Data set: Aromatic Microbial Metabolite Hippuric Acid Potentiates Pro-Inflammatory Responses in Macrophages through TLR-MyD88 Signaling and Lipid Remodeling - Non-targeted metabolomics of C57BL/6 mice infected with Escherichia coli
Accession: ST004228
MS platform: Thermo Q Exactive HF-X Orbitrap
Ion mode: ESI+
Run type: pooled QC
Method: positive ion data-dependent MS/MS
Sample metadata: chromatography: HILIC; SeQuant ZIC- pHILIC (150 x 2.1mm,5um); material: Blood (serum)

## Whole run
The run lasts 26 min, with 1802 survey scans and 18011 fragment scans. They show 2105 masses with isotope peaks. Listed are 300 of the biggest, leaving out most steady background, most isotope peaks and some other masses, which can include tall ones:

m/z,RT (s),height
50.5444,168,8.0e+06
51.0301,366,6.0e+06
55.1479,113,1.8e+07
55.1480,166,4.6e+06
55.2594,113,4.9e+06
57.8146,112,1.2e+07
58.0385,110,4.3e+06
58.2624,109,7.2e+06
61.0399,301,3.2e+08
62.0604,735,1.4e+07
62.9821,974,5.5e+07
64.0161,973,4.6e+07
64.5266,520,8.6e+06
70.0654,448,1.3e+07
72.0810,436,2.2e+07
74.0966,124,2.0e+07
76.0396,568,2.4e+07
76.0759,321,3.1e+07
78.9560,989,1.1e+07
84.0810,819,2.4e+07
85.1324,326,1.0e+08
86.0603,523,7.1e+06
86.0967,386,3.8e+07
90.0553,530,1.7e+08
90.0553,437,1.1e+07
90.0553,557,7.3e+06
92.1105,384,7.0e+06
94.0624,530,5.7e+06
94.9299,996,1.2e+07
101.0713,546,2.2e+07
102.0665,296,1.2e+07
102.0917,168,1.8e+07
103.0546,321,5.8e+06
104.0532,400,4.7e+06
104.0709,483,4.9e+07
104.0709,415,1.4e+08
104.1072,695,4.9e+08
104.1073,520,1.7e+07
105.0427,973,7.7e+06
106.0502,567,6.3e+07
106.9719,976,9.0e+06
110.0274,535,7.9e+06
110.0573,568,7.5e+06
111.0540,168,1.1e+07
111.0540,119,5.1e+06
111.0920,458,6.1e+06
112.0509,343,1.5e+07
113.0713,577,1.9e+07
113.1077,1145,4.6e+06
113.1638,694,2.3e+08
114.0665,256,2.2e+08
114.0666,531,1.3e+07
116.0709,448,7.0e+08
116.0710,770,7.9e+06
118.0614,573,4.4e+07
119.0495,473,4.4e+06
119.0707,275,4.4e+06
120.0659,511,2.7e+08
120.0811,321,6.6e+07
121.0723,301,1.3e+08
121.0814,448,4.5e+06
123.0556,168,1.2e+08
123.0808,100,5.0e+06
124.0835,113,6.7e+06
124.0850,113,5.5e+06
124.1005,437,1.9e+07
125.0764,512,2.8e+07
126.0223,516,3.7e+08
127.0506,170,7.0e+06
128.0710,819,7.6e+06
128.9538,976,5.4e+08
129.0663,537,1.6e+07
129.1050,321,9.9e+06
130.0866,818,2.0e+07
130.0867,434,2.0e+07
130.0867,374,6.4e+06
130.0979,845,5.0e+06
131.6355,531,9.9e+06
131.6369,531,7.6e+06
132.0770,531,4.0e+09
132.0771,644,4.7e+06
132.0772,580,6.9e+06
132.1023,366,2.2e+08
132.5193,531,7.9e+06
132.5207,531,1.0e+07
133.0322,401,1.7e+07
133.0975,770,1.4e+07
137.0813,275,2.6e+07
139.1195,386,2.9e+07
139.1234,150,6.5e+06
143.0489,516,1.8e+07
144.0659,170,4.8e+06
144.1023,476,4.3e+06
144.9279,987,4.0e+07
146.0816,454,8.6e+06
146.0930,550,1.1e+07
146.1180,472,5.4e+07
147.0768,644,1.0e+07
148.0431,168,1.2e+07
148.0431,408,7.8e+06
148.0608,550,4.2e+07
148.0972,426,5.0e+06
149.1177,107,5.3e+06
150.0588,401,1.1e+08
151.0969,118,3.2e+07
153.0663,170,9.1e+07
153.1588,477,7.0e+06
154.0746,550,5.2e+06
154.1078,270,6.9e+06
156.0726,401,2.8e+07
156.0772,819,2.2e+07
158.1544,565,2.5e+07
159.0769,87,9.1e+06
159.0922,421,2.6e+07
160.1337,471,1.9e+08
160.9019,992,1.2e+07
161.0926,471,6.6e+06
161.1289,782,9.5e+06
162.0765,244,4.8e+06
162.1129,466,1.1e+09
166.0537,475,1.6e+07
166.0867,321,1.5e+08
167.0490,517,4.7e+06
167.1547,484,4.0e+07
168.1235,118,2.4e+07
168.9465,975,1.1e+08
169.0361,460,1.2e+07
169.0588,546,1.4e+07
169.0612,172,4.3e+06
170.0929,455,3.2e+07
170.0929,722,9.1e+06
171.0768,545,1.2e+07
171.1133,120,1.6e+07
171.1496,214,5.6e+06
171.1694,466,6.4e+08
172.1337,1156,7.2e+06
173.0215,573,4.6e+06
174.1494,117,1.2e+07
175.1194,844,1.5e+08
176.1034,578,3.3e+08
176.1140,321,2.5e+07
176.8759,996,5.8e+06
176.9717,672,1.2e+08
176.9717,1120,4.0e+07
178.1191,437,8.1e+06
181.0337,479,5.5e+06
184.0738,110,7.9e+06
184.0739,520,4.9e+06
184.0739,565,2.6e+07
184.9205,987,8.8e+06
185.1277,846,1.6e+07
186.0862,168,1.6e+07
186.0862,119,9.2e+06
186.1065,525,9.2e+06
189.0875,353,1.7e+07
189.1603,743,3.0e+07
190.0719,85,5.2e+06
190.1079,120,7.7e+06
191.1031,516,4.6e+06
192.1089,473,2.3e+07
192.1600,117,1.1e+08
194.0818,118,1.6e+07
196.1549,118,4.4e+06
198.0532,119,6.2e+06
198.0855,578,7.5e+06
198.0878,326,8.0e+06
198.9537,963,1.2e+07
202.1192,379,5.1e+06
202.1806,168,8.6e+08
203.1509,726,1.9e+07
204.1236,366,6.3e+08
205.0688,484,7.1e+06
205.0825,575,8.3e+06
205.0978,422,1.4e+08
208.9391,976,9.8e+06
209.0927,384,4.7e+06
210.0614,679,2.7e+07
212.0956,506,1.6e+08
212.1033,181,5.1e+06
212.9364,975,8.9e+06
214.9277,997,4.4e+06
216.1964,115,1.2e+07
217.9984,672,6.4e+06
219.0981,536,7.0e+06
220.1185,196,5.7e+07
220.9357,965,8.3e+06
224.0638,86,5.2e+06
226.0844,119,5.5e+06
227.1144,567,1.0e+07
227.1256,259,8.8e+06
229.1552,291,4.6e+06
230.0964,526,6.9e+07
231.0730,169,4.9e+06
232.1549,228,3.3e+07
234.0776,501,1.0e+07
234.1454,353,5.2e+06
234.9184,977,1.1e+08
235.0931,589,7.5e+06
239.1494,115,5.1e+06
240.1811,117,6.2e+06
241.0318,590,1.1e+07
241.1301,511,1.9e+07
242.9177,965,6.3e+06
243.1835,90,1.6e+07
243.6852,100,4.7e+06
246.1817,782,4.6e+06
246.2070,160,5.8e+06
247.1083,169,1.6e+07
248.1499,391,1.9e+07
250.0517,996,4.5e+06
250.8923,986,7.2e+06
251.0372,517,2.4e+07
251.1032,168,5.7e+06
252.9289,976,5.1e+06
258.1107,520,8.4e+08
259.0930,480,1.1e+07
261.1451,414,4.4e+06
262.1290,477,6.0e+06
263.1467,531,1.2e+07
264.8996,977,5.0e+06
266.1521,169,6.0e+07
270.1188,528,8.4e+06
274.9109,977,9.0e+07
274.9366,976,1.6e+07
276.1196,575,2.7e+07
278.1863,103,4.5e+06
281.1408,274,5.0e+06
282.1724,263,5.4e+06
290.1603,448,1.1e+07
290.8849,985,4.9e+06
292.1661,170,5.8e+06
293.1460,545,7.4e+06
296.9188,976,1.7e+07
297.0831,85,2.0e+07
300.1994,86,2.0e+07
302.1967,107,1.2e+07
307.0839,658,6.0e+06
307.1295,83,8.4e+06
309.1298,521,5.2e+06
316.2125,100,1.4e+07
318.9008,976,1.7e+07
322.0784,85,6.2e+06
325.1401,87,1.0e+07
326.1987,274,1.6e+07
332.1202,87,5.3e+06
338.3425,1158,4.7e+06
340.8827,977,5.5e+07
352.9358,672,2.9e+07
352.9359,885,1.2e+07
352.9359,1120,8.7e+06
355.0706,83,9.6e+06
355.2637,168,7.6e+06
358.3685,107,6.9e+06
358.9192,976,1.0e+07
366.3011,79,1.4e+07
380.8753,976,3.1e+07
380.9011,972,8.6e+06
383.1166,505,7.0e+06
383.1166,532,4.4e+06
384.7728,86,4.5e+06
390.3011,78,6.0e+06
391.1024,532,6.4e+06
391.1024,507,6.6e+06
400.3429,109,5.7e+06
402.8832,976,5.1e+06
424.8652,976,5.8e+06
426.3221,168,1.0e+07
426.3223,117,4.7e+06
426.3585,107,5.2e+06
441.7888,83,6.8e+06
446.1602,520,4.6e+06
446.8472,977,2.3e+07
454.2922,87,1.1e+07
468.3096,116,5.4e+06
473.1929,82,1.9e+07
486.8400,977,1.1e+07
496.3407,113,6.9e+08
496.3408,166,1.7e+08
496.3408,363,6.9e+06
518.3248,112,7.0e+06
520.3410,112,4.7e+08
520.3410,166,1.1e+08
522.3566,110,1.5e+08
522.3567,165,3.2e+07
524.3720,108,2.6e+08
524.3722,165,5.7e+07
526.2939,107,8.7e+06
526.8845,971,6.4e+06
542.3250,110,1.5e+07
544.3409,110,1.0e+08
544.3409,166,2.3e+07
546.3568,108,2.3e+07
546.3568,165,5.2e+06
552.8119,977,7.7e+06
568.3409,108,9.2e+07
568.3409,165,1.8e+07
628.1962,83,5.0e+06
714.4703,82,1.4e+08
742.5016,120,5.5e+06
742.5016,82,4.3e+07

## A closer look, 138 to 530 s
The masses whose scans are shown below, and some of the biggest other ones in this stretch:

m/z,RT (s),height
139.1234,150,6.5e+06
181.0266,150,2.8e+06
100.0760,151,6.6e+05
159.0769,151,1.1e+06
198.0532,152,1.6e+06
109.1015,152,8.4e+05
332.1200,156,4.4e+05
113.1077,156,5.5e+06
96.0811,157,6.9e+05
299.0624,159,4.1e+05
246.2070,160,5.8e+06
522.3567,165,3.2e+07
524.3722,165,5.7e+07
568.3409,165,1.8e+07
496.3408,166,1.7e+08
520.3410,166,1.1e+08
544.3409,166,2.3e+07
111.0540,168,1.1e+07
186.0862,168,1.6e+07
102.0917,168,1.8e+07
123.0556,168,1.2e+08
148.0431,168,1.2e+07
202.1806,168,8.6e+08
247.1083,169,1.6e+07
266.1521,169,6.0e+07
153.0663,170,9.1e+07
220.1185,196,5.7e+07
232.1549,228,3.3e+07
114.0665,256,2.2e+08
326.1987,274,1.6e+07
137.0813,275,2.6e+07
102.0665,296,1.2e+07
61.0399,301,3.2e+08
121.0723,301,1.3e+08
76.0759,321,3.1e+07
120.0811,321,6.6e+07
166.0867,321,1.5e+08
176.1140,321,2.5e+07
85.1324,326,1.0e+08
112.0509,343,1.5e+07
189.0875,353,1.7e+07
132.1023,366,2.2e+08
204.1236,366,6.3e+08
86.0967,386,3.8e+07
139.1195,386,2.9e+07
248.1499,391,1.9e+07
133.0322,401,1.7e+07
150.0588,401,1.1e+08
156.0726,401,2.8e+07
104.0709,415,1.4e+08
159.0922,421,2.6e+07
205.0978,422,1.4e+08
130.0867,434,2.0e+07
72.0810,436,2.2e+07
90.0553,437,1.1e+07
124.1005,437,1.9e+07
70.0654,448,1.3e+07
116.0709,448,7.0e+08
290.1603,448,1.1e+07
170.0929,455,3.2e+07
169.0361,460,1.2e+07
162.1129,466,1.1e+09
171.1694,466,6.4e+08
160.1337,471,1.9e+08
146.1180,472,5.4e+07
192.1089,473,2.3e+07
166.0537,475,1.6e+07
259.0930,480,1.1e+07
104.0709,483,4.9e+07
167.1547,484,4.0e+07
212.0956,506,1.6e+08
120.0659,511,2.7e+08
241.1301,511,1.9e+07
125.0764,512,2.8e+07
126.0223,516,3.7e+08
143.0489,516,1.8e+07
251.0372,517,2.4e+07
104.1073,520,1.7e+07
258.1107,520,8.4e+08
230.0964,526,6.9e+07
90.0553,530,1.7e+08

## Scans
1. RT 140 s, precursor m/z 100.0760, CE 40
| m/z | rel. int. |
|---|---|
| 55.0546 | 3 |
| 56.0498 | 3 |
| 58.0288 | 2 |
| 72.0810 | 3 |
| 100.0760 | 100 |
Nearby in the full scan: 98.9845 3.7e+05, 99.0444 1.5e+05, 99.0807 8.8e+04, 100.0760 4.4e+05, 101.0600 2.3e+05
The ion is C5H10NO+. Estimated probability 1.00.
Peak assignments: m/z 55.0546 C4H7+ (CH3NO lost); m/z 56.0498 C3H6N+ (C2H4O lost); m/z 58.0288 C2H4NO+ (C3H6 lost); m/z 72.0810 C4H10N+ (CO lost); m/z 100.0760 C5H10NO+ precursor

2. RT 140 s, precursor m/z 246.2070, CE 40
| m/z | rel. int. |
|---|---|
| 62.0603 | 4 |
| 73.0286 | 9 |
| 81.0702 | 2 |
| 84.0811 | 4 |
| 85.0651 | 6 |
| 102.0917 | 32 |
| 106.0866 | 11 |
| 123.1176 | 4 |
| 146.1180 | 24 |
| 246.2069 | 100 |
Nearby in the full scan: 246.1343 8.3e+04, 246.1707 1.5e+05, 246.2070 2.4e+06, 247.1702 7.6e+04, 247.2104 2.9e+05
Likely formula C13H27NO3 ([M+H]+, ion C13H28NO3+). Estimated probability 0.97.
Ranked candidates for C13H27NO3 [M+H]+: CC1(C)CC(O)CC(C)(C)N1CCOCCO (in silico) (18%); CC1(C)CC(OCCO)CC(C)(C)N1CCO (5%); CC(C)(O)CON1C(C)(C)CC(O)CC1(C)C (3%); other (74%)
Peak assignments: m/z 62.0603 C2H8NO+ (C11H20O2 lost); m/z 73.0286 C3H5O2+ (C10H23NO lost); m/z 81.0702 C6H9+; m/z 84.0811 C5H10N+ (C8H18O3 lost); m/z 85.0651 C5H9O+ (C8H19NO2 lost); m/z 102.0917 C5H12NO+ (C8H16O2 lost); m/z 106.0866 C4H12NO2+ (C9H16O lost); m/z 123.1176 C9H15+; m/z 146.1180 C7H16NO2+ (C6H12O lost); m/z 246.2069 C13H28NO3+ precursor

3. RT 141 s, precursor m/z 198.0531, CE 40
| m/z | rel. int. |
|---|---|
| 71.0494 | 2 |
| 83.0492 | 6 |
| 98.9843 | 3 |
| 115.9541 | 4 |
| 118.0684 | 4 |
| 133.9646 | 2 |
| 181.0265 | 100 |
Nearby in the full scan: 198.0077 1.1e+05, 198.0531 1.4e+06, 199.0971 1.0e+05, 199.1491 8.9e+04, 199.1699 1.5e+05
The ion is C5H13NO5P+. Estimated probability 0.99.
Ranked candidates for C5H9O5P [M+NH4]+: O=P12OCC(CO)(CO1)CO2 (22%); other (78%)
Peak assignments: m/z 83.0492 C5H7O+; m/z 181.0265 C5H10O5P+ (NH3 lost)

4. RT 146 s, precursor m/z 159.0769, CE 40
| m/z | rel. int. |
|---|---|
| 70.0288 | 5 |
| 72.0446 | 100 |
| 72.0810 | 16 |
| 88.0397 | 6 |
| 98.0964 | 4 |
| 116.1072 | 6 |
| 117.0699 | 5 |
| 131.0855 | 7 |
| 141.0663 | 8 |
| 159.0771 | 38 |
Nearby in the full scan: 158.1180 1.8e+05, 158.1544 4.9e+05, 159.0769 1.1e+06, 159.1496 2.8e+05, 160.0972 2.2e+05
The ion is C6H11N2O3+. Estimated probability 0.99.
Peak assignments: m/z 70.0288 C3H4NO+ (C3H7NO2 lost); m/z 72.0446 C3H6NO+ (C3H5NO2 lost); m/z 72.0810 C4H10N+ (C2HNO3 lost); m/z 88.0397 C3H6NO2+ (C3H5NO lost); m/z 141.0663 C6H9N2O2+ (H2O lost); m/z 159.0771 C6H11N2O3+ precursor

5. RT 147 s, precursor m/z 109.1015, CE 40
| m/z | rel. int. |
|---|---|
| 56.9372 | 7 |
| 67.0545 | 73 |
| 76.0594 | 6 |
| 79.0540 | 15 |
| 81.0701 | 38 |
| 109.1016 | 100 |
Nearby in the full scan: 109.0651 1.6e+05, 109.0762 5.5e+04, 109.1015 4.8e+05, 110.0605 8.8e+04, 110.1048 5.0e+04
The ion is C8H13+. Possibly formed in the source. Estimated probability 0.99.
Peak assignments: m/z 67.0545 C5H7+ (C3H6 lost); m/z 79.0540 C6H7+ (C2H6 lost); m/z 81.0701 C6H9+ (C2H4 lost); m/z 109.1016 C8H13+ precursor

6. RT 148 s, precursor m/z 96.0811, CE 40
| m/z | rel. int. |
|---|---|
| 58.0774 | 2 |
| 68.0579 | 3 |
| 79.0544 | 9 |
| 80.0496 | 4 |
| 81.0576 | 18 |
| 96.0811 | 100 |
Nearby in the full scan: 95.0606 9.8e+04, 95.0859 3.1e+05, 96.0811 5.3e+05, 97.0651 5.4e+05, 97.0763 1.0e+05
The ion is C6H10N+. Estimated probability 1.00.
Peak assignments: m/z 79.0544 C6H7+ (NH3 lost); m/z 80.0496 C5H6N+ (CH4 lost); m/z 96.0811 C6H10N+ precursor

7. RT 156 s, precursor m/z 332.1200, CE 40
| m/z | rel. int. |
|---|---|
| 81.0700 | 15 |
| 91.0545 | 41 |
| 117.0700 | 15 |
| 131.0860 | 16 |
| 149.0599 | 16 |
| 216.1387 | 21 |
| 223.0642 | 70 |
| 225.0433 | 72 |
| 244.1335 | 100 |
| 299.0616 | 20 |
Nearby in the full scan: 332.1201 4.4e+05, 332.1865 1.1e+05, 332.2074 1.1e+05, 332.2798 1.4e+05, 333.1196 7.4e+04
Reads as siloxane background ion. Estimated probability 0.95.

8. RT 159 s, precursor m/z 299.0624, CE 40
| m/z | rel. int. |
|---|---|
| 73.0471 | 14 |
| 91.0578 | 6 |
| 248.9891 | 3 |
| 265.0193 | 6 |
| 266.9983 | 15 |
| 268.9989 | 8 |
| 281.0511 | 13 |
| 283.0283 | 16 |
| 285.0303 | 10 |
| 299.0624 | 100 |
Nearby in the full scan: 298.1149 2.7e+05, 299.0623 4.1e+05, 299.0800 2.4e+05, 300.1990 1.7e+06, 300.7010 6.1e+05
Reads as metal adduct ion. Estimated probability 0.52.

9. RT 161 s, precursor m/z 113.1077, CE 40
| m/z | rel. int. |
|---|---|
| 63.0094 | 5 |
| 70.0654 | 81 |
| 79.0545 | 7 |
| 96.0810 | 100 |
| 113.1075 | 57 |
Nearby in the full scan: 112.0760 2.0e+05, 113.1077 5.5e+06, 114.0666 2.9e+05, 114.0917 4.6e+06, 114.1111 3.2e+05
Likely formula C6H12N2 ([M+H]+, ion C6H13N2+). Estimated probability 0.77.
Peak assignments: m/z 70.0654 C4H8N+ (C2H5N lost); m/z 96.0810 C6H10N+ (NH3 lost); m/z 113.1075 C6H13N2+ precursor

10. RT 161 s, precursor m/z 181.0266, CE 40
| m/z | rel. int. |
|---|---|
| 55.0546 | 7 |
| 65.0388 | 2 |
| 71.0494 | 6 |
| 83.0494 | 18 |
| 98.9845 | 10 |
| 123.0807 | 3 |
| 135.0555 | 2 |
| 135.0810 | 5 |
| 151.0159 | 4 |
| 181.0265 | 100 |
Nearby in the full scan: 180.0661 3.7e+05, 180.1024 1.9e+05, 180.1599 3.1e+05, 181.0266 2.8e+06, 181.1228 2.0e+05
The ion is C5H10O5P+. Estimated probability 0.96.
Ranked candidates for C5H9O5P [M+H]+: O=P12OCC(CO)(CO1)CO2 (31%); O=P1(O)OCC2(COC2)CO1 (in silico) (6%); other (63%)
Peak assignments: m/z 55.0546 C4H7+ (CH3O5P lost); m/z 65.0388 C5H5+; m/z 71.0494 C4H7O+ (CH3O4P lost); m/z 83.0494 C5H7O+ (H3PO4 lost); m/z 98.9845 H4O4P+ (C5H6O lost); m/z 151.0159 C4H8O4P+ (CH2O lost); m/z 181.0265 C5H10O5P+ precursor

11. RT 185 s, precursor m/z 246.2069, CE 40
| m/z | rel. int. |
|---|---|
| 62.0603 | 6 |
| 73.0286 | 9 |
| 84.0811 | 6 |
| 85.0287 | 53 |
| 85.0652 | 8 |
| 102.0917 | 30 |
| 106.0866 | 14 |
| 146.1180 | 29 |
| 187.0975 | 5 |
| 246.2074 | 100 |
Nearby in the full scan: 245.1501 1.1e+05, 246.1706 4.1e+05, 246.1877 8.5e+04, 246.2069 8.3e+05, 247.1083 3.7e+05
The ion is C13H28NO3+. Estimated probability 0.98.
Ranked candidates: CC1(C)CC(O)CC(C)(C)N1CCOCCO as [M+H]+ (in silico) (13%); CC1(C)CC(O)CC(C)(C)[N+]1(CCO)CCO as [M]+ (4%); CC1(C)CC(OCCO)CC(C)(C)N1CCO as [M+H]+ (3%); other (80%)
Peak assignments: m/z 62.0603 C2H8NO+ (C11H20O2 lost); m/z 73.0286 C3H5O2+ (C10H23NO lost); m/z 84.0811 C5H10N+ (C8H18O3 lost); m/z 85.0287 C4H5O2+; m/z 85.0652 C5H9O+ (C8H19NO2 lost); m/z 102.0917 C5H12NO+ (C8H16O2 lost); m/z 106.0866 C4H12NO2+ (C9H16O lost); m/z 146.1180 C7H16NO2+ (C6H12O lost); m/z 246.2074 C13H28NO3+ precursor

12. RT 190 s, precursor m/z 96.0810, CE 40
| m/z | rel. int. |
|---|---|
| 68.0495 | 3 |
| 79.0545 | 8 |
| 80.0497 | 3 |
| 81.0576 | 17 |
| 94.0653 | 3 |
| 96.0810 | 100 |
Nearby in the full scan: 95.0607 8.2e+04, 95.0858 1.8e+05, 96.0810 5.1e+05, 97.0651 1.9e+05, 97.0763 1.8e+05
The ion is C6H10N+. Estimated probability 1.00.
Peak assignments: m/z 68.0495 C4H6N+ (C2H4 lost); m/z 79.0545 C6H7+ (NH3 lost); m/z 80.0497 C5H6N+ (CH4 lost); m/z 96.0810 C6H10N+ precursor

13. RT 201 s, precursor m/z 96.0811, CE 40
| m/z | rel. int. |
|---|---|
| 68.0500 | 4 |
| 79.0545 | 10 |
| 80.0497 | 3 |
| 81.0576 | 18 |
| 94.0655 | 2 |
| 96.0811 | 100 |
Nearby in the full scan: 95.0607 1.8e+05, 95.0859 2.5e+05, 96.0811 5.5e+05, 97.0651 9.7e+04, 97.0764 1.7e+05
The ion is C6H10N+. Estimated probability 1.00.
Peak assignments: m/z 68.0500 C4H6N+ (C2H4 lost); m/z 79.0545 C6H7+ (NH3 lost); m/z 80.0497 C5H6N+ (CH4 lost); m/z 96.0811 C6H10N+ precursor

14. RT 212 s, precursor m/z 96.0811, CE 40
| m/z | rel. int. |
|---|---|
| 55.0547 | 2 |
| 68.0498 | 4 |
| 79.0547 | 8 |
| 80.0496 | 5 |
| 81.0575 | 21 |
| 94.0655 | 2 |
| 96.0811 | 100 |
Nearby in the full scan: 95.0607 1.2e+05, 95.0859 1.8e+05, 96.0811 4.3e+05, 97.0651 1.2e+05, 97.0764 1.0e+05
The ion is C6H10N+. Estimated probability 1.00.
Peak assignments: m/z 55.0547 C4H7+ (C2H3N lost); m/z 68.0498 C4H6N+ (C2H4 lost); m/z 79.0547 C6H7+ (NH3 lost); m/z 80.0496 C5H6N+ (CH4 lost); m/z 96.0811 C6H10N+ precursor

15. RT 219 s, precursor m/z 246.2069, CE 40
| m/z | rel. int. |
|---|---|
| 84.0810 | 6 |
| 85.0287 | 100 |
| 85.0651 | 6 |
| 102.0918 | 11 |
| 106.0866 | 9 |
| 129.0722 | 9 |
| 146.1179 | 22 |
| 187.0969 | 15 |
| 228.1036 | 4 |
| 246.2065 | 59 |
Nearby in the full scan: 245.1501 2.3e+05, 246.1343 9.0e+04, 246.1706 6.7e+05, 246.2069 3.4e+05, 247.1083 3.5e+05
Best ion formula, uncertain: C13H28NO3+. Estimated probability 0.84. The spectrum may be mixed.
Peak assignments: m/z 84.0810 C5H10N+ (C8H18O3 lost); m/z 85.0287 C4H5O2+; m/z 85.0651 C5H9O+ (C8H19NO2 lost); m/z 102.0918 C5H12NO+ (C8H16O2 lost); m/z 106.0866 C4H12NO2+ (C9H16O lost); m/z 146.1179 C7H16NO2+ (C6H12O lost); m/z 246.2065 C13H28NO3+ precursor

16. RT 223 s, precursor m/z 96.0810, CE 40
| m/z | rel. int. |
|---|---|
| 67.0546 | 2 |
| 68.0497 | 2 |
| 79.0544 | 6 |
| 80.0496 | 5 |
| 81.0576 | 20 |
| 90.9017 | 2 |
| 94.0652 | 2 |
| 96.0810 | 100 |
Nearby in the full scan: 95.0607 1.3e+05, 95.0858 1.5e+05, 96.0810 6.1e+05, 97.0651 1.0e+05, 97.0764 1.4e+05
The ion is C6H10N+. Estimated probability 1.00.
Peak assignments: m/z 67.0546 C5H7+ (CH3N lost); m/z 68.0497 C4H6N+ (C2H4 lost); m/z 79.0544 C6H7+ (NH3 lost); m/z 80.0496 C5H6N+ (CH4 lost); m/z 96.0810 C6H10N+ precursor

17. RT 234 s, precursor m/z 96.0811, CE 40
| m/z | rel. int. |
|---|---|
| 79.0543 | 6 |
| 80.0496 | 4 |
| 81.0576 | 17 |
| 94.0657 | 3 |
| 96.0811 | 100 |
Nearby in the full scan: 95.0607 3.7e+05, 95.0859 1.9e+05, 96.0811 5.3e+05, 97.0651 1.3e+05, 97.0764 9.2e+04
Likely formula C6H9N ([M+H]+, ion C6H10N+). Estimated probability 0.94.
Ranked candidates for C6H9N [M+H]+: 2,5-Dimethyl-1H-pyrrole, Cc1ccc(C)[nH]1 (17%); 2,4-dimethyl-1H-pyrrole, Cc1c[nH]c(C)c1 (6%); 2,3-dimethyl-1H-pyrrole, Cc1cc[nH]c1C (5%); 3,4-dimethyl-1H-pyrrole, Cc1c[nH]cc1C (3%); other (69%)
Peak assignments: m/z 79.0543 C6H7+ (NH3 lost); m/z 80.0496 C5H6N+ (CH4 lost); m/z 96.0811 C6H10N+ precursor

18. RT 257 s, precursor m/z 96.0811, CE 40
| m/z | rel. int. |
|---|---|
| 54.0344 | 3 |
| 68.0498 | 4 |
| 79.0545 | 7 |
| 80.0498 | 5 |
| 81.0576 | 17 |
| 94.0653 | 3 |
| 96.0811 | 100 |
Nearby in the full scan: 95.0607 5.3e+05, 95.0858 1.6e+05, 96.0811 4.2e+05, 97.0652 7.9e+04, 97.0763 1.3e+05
The ion is C6H10N+. This scan alone may not settle the call. Estimated probability 0.98.
Peak assignments: m/z 54.0344 C3H4N+ (C3H6 lost); m/z 68.0498 C4H6N+ (C2H4 lost); m/z 79.0545 C6H7+ (NH3 lost); m/z 80.0498 C5H6N+ (CH4 lost); m/z 96.0811 C6H10N+ precursor

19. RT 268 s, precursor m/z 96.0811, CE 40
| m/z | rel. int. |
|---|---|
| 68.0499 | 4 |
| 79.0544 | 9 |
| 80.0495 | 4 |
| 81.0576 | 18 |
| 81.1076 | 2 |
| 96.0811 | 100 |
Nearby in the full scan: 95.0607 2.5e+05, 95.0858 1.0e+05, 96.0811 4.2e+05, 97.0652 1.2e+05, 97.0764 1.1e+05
The ion is C6H10N+. Estimated probability 1.00.
Peak assignments: m/z 68.0499 C4H6N+ (C2H4 lost); m/z 79.0544 C6H7+ (NH3 lost); m/z 80.0495 C5H6N+ (CH4 lost); m/z 96.0811 C6H10N+ precursor

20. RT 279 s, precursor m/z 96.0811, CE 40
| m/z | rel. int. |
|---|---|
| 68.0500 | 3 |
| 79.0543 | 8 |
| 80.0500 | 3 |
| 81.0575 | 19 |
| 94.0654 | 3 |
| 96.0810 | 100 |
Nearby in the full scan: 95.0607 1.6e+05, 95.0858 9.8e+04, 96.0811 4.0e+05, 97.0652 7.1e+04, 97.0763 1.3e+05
The ion is C6H10N+. Estimated probability 1.00.
Peak assignments: m/z 68.0500 C4H6N+ (C2H4 lost); m/z 79.0543 C6H7+ (NH3 lost); m/z 80.0500 C5H6N+ (CH4 lost); m/z 96.0810 C6H10N+ precursor

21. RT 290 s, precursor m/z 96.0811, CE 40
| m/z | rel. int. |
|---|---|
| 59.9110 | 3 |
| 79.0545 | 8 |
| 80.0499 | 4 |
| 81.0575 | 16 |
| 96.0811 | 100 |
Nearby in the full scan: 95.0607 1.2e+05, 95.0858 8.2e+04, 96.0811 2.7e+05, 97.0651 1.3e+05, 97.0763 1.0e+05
Likely formula C6H9N ([M+H]+, ion C6H10N+). Estimated probability 0.93.
Ranked candidates for C6H9N [M+H]+: 2,5-Dimethyl-1H-pyrrole, Cc1ccc(C)[nH]1 (17%); 2,4-dimethyl-1H-pyrrole, Cc1c[nH]c(C)c1 (6%); 2,3-dimethyl-1H-pyrrole, Cc1cc[nH]c1C (5%); 3,4-dimethyl-1H-pyrrole, Cc1c[nH]cc1C (3%); other (69%)
Peak assignments: m/z 79.0545 C6H7+ (NH3 lost); m/z 80.0499 C5H6N+ (CH4 lost); m/z 96.0811 C6H10N+ precursor

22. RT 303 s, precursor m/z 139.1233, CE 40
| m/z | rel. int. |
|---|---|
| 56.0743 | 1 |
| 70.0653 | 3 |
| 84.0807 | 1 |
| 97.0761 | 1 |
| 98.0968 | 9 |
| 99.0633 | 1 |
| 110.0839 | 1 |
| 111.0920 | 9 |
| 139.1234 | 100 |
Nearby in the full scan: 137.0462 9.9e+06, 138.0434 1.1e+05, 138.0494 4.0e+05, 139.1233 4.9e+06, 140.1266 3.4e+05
The ion is C8H15N2+. Estimated probability 1.00.
Peak assignments: m/z 70.0653 C4H8N+ (C4H7N lost); m/z 84.0807 C5H10N+ (C3H5N lost); m/z 97.0761 C5H9N2+ (C3H6 lost); m/z 98.0968 C6H12N+ (C2H3N lost); m/z 111.0920 C6H11N2+ (C2H4 lost); m/z 139.1234 C8H15N2+ precursor

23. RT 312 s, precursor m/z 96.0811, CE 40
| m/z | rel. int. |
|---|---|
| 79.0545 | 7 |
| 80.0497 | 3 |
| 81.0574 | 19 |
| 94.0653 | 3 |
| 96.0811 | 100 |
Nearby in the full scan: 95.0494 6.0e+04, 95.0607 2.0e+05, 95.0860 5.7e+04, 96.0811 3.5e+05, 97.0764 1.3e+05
Likely formula C6H9N ([M+H]+, ion C6H10N+). Estimated probability 0.94.
Ranked candidates for C6H9N [M+H]+: 2,5-Dimethyl-1H-pyrrole, Cc1ccc(C)[nH]1 (17%); 2,4-dimethyl-1H-pyrrole, Cc1c[nH]c(C)c1 (6%); 2,3-dimethyl-1H-pyrrole, Cc1cc[nH]c1C (5%); 3,4-dimethyl-1H-pyrrole, Cc1c[nH]cc1C (3%); other (69%)
Peak assignments: m/z 79.0545 C6H7+ (NH3 lost); m/z 80.0497 C5H6N+ (CH4 lost); m/z 96.0811 C6H10N+ precursor

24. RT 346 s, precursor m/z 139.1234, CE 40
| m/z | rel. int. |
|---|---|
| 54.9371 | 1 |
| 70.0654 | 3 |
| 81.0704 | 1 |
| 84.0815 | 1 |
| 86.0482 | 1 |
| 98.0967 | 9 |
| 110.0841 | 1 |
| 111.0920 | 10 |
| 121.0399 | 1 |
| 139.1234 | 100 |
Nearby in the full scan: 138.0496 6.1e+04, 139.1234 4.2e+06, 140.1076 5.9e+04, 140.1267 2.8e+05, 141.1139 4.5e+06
The ion is C8H15N2+. Estimated probability 1.00.
Peak assignments: m/z 70.0654 C4H8N+ (C4H7N lost); m/z 81.0704 C6H9+ (C2H6N2 lost); m/z 84.0815 C5H10N+ (C3H5N lost); m/z 98.0967 C6H12N+ (C2H3N lost); m/z 111.0920 C6H11N2+ (C2H4 lost); m/z 139.1234 C8H15N2+ precursor

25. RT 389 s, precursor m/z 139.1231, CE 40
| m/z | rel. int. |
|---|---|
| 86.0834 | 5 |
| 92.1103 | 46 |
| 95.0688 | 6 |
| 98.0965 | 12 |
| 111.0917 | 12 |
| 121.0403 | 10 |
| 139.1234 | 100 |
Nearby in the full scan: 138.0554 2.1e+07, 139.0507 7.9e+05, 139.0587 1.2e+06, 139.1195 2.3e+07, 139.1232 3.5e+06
The ion is C8H15N2+. The spectrum may be mixed.

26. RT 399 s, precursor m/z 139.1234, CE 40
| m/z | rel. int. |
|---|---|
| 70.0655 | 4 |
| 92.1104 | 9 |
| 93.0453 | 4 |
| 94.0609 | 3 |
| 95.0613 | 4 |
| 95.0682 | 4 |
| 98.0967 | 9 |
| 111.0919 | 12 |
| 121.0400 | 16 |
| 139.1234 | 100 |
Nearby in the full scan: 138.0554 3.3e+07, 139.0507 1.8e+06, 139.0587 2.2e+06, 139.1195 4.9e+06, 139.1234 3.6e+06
The ion is C8H15N2+. The spectrum may be mixed.

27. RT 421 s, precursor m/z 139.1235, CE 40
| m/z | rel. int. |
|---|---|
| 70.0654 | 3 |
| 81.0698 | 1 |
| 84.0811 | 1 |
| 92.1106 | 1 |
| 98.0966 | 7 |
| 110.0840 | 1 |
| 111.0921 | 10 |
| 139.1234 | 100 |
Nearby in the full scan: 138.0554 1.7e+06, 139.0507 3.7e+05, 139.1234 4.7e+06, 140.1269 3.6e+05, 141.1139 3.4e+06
The ion is C8H15N2+. Estimated probability 1.00.
Peak assignments: m/z 70.0654 C4H8N+ (C4H7N lost); m/z 81.0698 C6H9+ (C2H6N2 lost); m/z 84.0811 C5H10N+ (C3H5N lost); m/z 98.0966 C6H12N+ (C2H3N lost); m/z 111.0921 C6H11N2+ (C2H4 lost); m/z 139.1234 C8H15N2+ precursor

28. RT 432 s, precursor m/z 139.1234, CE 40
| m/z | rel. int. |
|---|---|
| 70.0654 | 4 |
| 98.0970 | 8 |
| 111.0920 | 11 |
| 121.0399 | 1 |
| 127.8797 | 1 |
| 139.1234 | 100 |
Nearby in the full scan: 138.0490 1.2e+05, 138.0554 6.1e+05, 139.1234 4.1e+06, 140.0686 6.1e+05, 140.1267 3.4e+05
The ion is C8H15N2+. Estimated probability 1.00.
Peak assignments: m/z 70.0654 C4H8N+ (C4H7N lost); m/z 98.0970 C6H12N+ (C2H3N lost); m/z 111.0920 C6H11N2+ (C2H4 lost); m/z 139.1234 C8H15N2+ precursor

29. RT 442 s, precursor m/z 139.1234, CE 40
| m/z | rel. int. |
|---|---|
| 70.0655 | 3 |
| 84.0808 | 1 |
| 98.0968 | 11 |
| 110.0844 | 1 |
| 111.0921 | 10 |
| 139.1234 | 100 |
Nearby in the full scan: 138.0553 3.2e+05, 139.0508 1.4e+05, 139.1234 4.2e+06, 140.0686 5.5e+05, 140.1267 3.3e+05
The ion is C8H15N2+. Estimated probability 1.00.
Peak assignments: m/z 70.0655 C4H8N+ (C4H7N lost); m/z 84.0808 C5H10N+ (C3H5N lost); m/z 98.0968 C6H12N+ (C2H3N lost); m/z 111.0921 C6H11N2+ (C2H4 lost); m/z 139.1234 C8H15N2+ precursor

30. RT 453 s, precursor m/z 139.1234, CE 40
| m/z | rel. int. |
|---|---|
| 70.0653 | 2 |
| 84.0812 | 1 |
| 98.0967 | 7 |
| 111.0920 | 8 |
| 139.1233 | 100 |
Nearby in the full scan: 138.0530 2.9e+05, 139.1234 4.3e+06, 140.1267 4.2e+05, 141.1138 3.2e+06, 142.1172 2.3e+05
The ion is C8H15N2+. Estimated probability 1.00.
Peak assignments: m/z 70.0653 C4H8N+ (C4H7N lost); m/z 84.0812 C5H10N+ (C3H5N lost); m/z 98.0967 C6H12N+ (C2H3N lost); m/z 111.0920 C6H11N2+ (C2H4 lost); m/z 139.1233 C8H15N2+ precursor

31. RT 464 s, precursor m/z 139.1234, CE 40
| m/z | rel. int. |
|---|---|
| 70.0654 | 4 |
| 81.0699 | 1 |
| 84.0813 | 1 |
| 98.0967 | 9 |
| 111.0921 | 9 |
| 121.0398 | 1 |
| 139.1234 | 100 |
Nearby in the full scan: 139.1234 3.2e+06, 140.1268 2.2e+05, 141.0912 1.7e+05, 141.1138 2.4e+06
The ion is C8H15N2+. Estimated probability 1.00.
Peak assignments: m/z 70.0654 C4H8N+ (C4H7N lost); m/z 81.0699 C6H9+ (C2H6N2 lost); m/z 84.0813 C5H10N+ (C3H5N lost); m/z 98.0967 C6H12N+ (C2H3N lost); m/z 111.0921 C6H11N2+ (C2H4 lost); m/z 139.1234 C8H15N2+ precursor

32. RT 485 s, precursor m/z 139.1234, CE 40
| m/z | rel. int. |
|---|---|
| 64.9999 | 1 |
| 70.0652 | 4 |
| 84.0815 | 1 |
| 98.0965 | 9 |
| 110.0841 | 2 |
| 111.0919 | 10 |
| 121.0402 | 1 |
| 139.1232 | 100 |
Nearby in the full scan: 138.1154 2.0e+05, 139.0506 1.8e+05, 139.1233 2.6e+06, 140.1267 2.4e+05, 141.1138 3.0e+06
The ion is C8H15N2+. Estimated probability 1.00.
Peak assignments: m/z 70.0652 C4H8N+ (C4H7N lost); m/z 84.0815 C5H10N+ (C3H5N lost); m/z 98.0965 C6H12N+ (C2H3N lost); m/z 111.0919 C6H11N2+ (C2H4 lost); m/z 139.1232 C8H15N2+ precursor

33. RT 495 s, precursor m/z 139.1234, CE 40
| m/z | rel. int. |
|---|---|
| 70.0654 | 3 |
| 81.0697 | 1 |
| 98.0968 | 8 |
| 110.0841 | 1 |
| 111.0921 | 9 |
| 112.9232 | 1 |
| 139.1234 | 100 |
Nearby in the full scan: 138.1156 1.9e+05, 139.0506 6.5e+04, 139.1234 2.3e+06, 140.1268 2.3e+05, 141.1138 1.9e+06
The ion is C8H15N2+. Estimated probability 1.00.
Peak assignments: m/z 70.0654 C4H8N+ (C4H7N lost); m/z 81.0697 C6H9+ (C2H6N2 lost); m/z 98.0968 C6H12N+ (C2H3N lost); m/z 111.0921 C6H11N2+ (C2H4 lost); m/z 139.1234 C8H15N2+ precursor

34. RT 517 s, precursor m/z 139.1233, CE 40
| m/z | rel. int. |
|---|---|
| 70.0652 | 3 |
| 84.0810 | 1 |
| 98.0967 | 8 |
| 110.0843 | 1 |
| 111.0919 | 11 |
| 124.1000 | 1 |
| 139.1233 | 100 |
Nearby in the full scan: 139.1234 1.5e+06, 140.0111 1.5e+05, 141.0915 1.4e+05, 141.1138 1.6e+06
The ion is C8H15N2+. Estimated probability 1.00.
Peak assignments: m/z 70.0652 C4H8N+ (C4H7N lost); m/z 84.0810 C5H10N+ (C3H5N lost); m/z 98.0967 C6H12N+ (C2H3N lost); m/z 111.0919 C6H11N2+ (C2H4 lost); m/z 139.1233 C8H15N2+ precursor

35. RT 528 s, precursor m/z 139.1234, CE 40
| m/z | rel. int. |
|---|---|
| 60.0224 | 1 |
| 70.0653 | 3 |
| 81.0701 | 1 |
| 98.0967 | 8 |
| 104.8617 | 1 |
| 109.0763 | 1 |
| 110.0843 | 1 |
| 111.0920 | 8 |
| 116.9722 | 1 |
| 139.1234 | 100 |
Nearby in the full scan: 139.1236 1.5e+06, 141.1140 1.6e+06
The ion is C8H15N2+. Estimated probability 1.00.
Peak assignments: m/z 70.0653 C4H8N+ (C4H7N lost); m/z 81.0701 C6H9+ (C2H6N2 lost); m/z 98.0967 C6H12N+ (C2H3N lost); m/z 109.0763 C6H9N2+ (C2H6 lost); m/z 111.0920 C6H11N2+ (C2H4 lost); m/z 139.1234 C8H15N2+ precursor

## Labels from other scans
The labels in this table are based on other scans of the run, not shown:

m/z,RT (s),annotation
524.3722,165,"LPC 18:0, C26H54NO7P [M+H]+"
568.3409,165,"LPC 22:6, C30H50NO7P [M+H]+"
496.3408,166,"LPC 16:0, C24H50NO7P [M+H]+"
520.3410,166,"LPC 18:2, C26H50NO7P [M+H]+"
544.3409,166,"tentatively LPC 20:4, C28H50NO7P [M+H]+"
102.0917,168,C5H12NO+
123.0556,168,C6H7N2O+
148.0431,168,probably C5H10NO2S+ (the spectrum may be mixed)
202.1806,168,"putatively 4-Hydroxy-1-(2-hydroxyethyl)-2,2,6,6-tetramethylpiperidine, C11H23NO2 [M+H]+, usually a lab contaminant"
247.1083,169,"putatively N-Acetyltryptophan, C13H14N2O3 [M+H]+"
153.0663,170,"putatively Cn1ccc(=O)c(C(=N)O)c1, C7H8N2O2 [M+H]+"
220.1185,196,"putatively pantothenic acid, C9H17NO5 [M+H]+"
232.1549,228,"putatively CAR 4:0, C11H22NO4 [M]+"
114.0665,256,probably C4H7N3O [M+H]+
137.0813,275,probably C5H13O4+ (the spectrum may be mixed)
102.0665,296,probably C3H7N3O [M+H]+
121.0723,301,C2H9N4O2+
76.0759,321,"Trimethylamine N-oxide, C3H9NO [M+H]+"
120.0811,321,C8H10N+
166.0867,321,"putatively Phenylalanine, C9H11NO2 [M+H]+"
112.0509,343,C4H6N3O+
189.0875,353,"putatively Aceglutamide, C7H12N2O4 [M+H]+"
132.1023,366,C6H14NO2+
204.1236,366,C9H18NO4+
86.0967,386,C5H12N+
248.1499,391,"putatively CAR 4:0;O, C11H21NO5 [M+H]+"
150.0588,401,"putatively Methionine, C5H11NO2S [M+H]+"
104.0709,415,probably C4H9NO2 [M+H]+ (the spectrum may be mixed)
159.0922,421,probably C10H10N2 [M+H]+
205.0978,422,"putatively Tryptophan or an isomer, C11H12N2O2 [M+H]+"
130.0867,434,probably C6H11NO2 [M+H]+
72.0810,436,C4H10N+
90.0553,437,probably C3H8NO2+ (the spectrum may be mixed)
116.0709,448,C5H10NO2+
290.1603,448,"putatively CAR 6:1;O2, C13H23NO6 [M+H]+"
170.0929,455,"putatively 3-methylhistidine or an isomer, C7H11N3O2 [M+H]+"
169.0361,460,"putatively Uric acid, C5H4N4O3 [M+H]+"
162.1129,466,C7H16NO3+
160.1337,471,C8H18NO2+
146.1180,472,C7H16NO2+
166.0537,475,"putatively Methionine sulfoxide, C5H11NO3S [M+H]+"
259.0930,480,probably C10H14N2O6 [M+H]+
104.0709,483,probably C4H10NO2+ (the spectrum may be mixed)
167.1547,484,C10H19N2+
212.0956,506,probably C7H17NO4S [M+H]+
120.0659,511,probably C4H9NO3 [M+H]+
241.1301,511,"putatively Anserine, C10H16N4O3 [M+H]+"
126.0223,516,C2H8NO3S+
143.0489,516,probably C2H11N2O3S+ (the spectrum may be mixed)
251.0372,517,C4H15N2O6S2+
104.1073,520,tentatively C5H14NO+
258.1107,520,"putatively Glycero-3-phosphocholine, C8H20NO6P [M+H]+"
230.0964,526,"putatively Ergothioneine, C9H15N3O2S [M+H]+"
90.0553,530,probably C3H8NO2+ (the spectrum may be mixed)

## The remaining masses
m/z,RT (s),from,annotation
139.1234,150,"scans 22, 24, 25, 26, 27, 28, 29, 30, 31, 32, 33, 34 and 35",C8H15N2+
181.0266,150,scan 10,C5H10O5P+
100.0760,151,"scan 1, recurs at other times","C5H10NO+ (perhaps background, or a peak's tail)"
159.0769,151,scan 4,C6H11N2O3+
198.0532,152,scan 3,C5H13NO5P+
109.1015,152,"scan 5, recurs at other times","C8H13+ (perhaps background, or a peak's tail)"
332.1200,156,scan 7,probably a siloxane background ion
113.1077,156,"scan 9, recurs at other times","probably C6H12N2 [M+H]+ (perhaps background, or a peak's tail)"
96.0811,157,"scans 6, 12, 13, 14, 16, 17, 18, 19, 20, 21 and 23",probably C6H9N [M+H]+
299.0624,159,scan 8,probably a metal adduct ion
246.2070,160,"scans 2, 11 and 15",probably C13H27NO3 [M+H]+
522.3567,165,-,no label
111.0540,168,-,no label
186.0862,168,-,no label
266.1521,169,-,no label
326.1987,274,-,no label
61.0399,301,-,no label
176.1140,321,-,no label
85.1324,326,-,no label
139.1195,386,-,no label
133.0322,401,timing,probably [M+H-NH3]+ of the molecule that gives 150.0588 (putatively Methionine)
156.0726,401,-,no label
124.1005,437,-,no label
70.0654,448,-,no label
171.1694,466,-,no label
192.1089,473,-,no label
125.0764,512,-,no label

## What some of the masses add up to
- At 401 s, 2 masses probably come from one molecule, putatively Methionine (C5H11NO2S): 150.0588 [M+H]+ and 133.0322 [M+H-NH3]+.